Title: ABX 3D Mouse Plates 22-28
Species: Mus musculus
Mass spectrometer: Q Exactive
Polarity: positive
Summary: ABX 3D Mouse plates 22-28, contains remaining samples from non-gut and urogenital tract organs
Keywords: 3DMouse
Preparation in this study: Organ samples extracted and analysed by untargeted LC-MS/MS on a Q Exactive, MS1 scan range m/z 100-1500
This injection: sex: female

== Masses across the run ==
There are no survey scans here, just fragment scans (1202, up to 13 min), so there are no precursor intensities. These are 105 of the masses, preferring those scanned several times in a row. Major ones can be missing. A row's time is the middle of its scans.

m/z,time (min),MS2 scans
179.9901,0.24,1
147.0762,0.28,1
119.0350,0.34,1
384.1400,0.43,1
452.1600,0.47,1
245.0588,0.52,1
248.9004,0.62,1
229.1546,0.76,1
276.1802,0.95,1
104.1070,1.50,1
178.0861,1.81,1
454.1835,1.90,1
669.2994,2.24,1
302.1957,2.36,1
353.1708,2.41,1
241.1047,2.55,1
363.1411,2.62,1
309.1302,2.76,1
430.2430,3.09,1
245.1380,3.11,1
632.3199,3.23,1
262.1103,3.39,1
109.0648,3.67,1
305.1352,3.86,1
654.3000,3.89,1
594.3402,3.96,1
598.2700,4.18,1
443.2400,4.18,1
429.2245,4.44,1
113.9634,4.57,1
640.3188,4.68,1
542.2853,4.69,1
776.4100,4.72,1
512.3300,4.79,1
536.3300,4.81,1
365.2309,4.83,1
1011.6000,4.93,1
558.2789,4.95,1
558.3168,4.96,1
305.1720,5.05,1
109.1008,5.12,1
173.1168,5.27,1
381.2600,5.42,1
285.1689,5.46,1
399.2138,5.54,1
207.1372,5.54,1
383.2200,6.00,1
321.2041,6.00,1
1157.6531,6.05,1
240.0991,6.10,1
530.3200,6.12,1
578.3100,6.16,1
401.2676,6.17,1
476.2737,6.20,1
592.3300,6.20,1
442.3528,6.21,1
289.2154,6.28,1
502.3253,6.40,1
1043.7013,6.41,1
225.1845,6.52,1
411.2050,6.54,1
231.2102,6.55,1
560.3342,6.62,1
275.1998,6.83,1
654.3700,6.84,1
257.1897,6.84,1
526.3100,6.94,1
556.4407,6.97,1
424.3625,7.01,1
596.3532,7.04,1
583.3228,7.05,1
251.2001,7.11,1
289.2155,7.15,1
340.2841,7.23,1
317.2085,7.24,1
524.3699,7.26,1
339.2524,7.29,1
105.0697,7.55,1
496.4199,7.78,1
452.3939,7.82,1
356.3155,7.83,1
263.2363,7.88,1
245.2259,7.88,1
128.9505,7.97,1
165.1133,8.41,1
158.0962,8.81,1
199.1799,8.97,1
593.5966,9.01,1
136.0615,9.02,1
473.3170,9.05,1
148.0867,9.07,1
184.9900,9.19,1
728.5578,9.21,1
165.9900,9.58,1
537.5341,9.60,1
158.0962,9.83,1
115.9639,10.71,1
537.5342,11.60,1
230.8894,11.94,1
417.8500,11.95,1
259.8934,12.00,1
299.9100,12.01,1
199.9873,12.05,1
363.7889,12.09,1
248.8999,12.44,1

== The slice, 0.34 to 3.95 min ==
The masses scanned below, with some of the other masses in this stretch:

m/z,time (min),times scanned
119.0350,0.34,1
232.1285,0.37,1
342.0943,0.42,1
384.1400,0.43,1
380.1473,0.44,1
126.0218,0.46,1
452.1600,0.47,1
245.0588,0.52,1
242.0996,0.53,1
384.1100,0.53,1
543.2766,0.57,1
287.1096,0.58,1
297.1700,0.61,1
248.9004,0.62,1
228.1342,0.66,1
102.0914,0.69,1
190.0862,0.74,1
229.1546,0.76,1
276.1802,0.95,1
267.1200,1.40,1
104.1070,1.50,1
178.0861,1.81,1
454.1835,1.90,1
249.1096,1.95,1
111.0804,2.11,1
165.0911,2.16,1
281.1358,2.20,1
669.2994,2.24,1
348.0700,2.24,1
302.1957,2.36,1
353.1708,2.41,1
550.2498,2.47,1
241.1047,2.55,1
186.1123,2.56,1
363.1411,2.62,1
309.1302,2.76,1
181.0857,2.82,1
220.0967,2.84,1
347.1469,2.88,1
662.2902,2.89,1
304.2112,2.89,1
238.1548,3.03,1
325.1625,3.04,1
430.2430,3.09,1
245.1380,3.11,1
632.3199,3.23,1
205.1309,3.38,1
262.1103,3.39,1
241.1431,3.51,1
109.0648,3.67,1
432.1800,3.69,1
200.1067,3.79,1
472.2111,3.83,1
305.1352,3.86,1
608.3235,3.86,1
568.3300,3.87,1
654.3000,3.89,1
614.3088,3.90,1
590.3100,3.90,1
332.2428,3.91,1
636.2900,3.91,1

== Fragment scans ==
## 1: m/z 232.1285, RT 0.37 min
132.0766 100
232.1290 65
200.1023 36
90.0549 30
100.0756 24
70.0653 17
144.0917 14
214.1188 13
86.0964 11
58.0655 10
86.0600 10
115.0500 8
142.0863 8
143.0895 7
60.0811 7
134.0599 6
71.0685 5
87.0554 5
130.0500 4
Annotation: Peaks explained: 214.1188 C9H16N3O3+, 200.1023 C8H14N3O3+, 132.0766 C4H10N3O2+, 100.0756 C5H10NO+, 90.0549 C3H8NO2+, 70.0653 C4H8N+. Likely formula C9H17N3O4 ([M+H]+, ion C9H18N3O4+). (p = 0.81) Class: Carboxylic acids and derivatives.

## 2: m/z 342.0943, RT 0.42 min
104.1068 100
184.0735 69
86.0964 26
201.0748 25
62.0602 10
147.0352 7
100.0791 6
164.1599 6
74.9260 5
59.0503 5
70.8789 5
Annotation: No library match. Candidate ion formulas, none certain: C11H21NO9P+ 0.67; C13H21KNO7+ 0.20; C16H17NNaO6+ 0.10. Top candidate: [M+H]+ of C11H20NO9P. Under C11H21NO9P+: assigned product ions: 201.0748 C9H13O5+, 184.0735 C5H15NO4P+, 104.1068 C5H14NO+, 86.0964 C5H12N+, 62.0602 C2H8NO+. Neutral losses: C2H8NO4P to 201.0748.

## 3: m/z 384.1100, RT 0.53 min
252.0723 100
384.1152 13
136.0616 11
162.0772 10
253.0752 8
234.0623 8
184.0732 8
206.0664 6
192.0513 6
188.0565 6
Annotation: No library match. No confident formula. Small ions: 162.0772 C7H8N5+, 136.0616 C5H6N5+.

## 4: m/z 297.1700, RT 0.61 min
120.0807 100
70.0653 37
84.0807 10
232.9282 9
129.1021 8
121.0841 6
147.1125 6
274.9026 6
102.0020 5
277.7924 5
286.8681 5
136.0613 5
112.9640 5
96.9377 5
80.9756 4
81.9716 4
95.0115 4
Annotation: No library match. Candidate ion formulas, none certain: C17H21N4O+ 0.28. Small ions: 147.1125 C6H15N2O2+, 129.1021 C6H13N2O+, 120.0807 C8H10N+, 84.0807 C5H10N+, 70.0653 C4H8N+.

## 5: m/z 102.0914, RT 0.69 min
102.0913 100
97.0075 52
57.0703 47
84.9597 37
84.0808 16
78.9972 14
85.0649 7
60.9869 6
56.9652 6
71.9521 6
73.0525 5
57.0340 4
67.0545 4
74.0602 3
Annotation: Fragment formulas: 85.0649 C5H9O+, 84.0808 C5H10N+, 57.0703 C4H9+. Composition C5H12NO+; not identified further.

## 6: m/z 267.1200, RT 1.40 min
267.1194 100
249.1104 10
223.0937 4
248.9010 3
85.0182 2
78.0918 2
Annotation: Fragment formulas: 249.1104 C12H18NaO4+, 223.0937 C10H16NaO4+. Composition C12H20NaO5+; not identified further. (p = 0.91)

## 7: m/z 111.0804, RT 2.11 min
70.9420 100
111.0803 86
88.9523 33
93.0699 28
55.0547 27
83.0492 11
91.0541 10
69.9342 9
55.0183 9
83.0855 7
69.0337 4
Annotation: Peaks explained: 93.0699 C7H9+, 83.0492 C5H7O+, 55.0547 C4H7+, 55.0183 C3H3O+. Best ion formula, uncertain: C7H11O+.

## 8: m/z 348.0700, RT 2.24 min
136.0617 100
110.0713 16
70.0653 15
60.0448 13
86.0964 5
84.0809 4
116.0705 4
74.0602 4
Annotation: Assigned product ions: 136.0617 C5H6N5+, 110.0713 C5H8N3+. [M+H]+ of C10H14N5O7P, probably adenosine 5'-monophosphate, Nc1ncnc2c1ncn2C1OC(COP(=O)(O)O)C(O)C1O. (p = 0.81). Class: Purine nucleotides.
Candidates for C10H14N5O7P [M+H]+, with the chance of each: adenosine 5'-monophosphate, Nc1ncnc2c1ncn2C1OC(COP(=O)(O)O)C(O)C1O (81%) | 2'-Adenylic acid, Nc1ncnc2c1ncn2C1OC(CO)C(O)C1OP(=O)(O)O (4%) | 3'-AMP, Nc1ncnc2c1ncn2C1OC(CO)C(OP(=O)(O)O)C1O (4%) | something else (11%)

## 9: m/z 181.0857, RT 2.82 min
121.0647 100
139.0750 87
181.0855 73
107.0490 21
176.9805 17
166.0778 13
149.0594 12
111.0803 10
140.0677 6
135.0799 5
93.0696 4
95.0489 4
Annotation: Composition C10H13O3+; not identified further. (p = 1.00)

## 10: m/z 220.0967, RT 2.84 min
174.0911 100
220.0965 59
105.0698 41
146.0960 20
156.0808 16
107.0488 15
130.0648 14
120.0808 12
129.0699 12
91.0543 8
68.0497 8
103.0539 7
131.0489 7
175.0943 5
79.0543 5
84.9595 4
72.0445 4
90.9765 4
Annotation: Assigned product ions: 174.0911 C11H12NO+, 146.0960 C10H12N+, 105.0698 C8H9+. Composition C12H14NO3+; not identified further. (p = 0.99) Class: Carboxylic acids and derivatives.

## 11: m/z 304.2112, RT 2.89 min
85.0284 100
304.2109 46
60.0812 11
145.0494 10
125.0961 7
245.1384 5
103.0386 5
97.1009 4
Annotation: Fragment formulas: 145.0494 C6H9O4+, 125.0961 C8H13O+, 85.0284 C4H5O2+, 60.0812 C3H10N+. acylcarnitine; CAR 8:0;O; C15H29NO5; [M+H]+. The places of the oxygens and of any double bond are not determined.

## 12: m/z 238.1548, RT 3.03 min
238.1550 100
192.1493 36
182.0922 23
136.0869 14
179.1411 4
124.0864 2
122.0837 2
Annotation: Assigned product ions: 192.1493 C11H18N3+, 182.0922 C8H12N3O2+. Likely formula C12H19N3O2 ([M+H]+, ion C12H20N3O2+). (p = 0.85).
Candidates for C12H19N3O2 [M+H]+, with the chance of each: Cc1cc(C)nc(N(CC(=O)O)CC(C)C)n1 (17%) | Cc1ncc(N(CC(=O)O)CC(C)C)nc1C (3%) | something else (80%)

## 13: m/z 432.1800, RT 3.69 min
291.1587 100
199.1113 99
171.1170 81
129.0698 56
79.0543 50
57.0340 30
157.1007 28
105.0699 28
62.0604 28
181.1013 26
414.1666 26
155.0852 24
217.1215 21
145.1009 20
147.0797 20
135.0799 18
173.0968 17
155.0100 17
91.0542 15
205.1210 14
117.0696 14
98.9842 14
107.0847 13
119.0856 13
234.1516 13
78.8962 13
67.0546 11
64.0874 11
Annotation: Assigned ions: 199.1113 C14H15O+, 171.1170 C13H15+, 129.0698 C10H9+, 79.0543 C6H7+. Level 4: C26H26NO5+.

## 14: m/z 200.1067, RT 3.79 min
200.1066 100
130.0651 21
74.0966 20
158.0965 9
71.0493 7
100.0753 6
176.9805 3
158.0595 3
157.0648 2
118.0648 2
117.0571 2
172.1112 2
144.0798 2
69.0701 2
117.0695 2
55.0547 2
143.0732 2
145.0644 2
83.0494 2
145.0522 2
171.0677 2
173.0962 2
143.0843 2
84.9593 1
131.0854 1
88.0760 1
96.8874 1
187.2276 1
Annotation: Peaks explained: 158.0965 C11H12N+, 158.0595 C10H8NO+, 157.0648 C11H9O+, 130.0651 C9H8N+, 100.0753 C5H10NO+, 71.0493 C4H7O+. Composition C13H14NO+; not identified further. (p = 0.99) Class: Indoles and derivatives.

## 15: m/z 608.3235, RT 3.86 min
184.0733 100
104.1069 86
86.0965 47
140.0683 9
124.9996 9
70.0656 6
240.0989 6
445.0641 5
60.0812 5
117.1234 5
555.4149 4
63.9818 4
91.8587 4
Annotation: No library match. Candidate ion formulas, none certain: C26H51NNaO13+ 0.26. Small ions: 104.1069 C5H14NO+, 86.0965 C5H12N+, 70.0656 C4H8N+, 60.0812 C3H10N+.

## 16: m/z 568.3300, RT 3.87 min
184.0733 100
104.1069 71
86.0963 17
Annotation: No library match. No confident formula. Small ions: 104.1069 C5H14NO+, 86.0963 C5H12N+.

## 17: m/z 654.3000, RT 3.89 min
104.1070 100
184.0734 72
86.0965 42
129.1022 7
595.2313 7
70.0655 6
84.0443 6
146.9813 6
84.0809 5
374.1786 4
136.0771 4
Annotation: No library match. No confident formula. Small ions: 129.1022 C6H13N2O+, 104.1070 C5H14NO+, 86.0965 C5H12N+, 84.0443 C4H6NO+, 70.0655 C4H8N+.

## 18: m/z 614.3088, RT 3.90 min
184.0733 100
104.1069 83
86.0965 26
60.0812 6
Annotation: Fragments: 184.0733 C5H15NO4P+, 104.1069 C5H14NO+, 86.0965 C5H12N+, 60.0812 C3H10N+. Best ion formula, uncertain: C30H49NO10P+. (p = 0.90) Class: Glycerophospholipids.

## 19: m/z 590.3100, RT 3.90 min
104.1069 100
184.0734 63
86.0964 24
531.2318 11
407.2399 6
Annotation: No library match. No confident formula. Small ions: 104.1069 C5H14NO+, 86.0964 C5H12N+.

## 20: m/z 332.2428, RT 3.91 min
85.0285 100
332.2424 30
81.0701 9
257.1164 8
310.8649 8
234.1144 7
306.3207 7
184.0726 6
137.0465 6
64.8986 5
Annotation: Assigned product ions: 85.0285 C4H5O2+, 81.0701 C6H9+. Best ion formula, uncertain: C17H34NO5+. (p = 0.50)

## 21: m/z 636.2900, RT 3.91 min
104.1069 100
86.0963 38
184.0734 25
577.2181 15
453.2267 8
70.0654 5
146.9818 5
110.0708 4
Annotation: Best ion formula, uncertain: C30H48NNaO10P+. (p = 0.87) Class: Glycerophospholipids. Another ion of the same compound would help confirm this.

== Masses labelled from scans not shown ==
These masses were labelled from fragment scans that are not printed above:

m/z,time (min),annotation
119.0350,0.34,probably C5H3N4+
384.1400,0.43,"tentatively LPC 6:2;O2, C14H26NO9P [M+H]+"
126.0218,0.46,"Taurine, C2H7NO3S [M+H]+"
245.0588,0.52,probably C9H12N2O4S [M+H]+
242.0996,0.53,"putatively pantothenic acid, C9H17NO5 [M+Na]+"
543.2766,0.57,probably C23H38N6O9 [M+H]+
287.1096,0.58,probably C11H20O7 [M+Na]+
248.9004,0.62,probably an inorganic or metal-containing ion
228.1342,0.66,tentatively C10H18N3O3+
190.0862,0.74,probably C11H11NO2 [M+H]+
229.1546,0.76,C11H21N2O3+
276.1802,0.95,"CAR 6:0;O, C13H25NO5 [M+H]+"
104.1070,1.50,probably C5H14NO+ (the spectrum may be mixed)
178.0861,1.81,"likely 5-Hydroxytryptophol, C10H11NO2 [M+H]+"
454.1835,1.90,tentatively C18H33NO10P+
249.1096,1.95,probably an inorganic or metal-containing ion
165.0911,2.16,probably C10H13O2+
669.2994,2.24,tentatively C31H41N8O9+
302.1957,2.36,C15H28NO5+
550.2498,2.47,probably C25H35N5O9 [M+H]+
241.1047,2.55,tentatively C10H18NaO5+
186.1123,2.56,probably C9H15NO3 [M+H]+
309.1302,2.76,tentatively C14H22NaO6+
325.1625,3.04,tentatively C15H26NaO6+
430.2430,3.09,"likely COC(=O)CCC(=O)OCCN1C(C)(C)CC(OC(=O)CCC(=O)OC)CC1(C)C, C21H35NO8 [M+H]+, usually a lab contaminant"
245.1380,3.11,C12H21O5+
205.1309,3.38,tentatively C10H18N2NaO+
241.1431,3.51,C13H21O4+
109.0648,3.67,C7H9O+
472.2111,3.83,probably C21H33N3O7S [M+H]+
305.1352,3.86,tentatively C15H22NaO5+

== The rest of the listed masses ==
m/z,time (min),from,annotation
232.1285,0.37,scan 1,probably C9H17N3O4 [M+H]+
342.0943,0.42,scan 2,unknown
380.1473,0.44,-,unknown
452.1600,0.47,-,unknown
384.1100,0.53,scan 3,unknown
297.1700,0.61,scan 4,unknown
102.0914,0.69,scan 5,probably C5H12NO+
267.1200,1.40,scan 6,C12H20NaO5+
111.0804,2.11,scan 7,tentatively C7H11O+
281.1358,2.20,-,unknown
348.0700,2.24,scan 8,"likely adenosine 5'-monophosphate, C10H14N5O7P [M+H]+"
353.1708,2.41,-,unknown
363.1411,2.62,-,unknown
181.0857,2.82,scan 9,C10H13O3+
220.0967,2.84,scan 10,C12H14NO3+
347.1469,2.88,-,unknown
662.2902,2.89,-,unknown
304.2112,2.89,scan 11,"CAR 8:0;O, C15H29NO5 [M+H]+"
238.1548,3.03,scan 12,probably C12H19N3O2 [M+H]+
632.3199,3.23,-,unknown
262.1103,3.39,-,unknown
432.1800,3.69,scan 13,C26H26NO5+
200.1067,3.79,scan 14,C13H14NO+
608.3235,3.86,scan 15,unknown
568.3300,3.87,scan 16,unknown
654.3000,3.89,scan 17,unknown
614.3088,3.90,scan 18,tentatively C30H49NO10P+
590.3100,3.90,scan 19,unknown
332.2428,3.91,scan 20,tentatively C17H34NO5+
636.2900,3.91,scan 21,tentatively C30H48NNaO10P+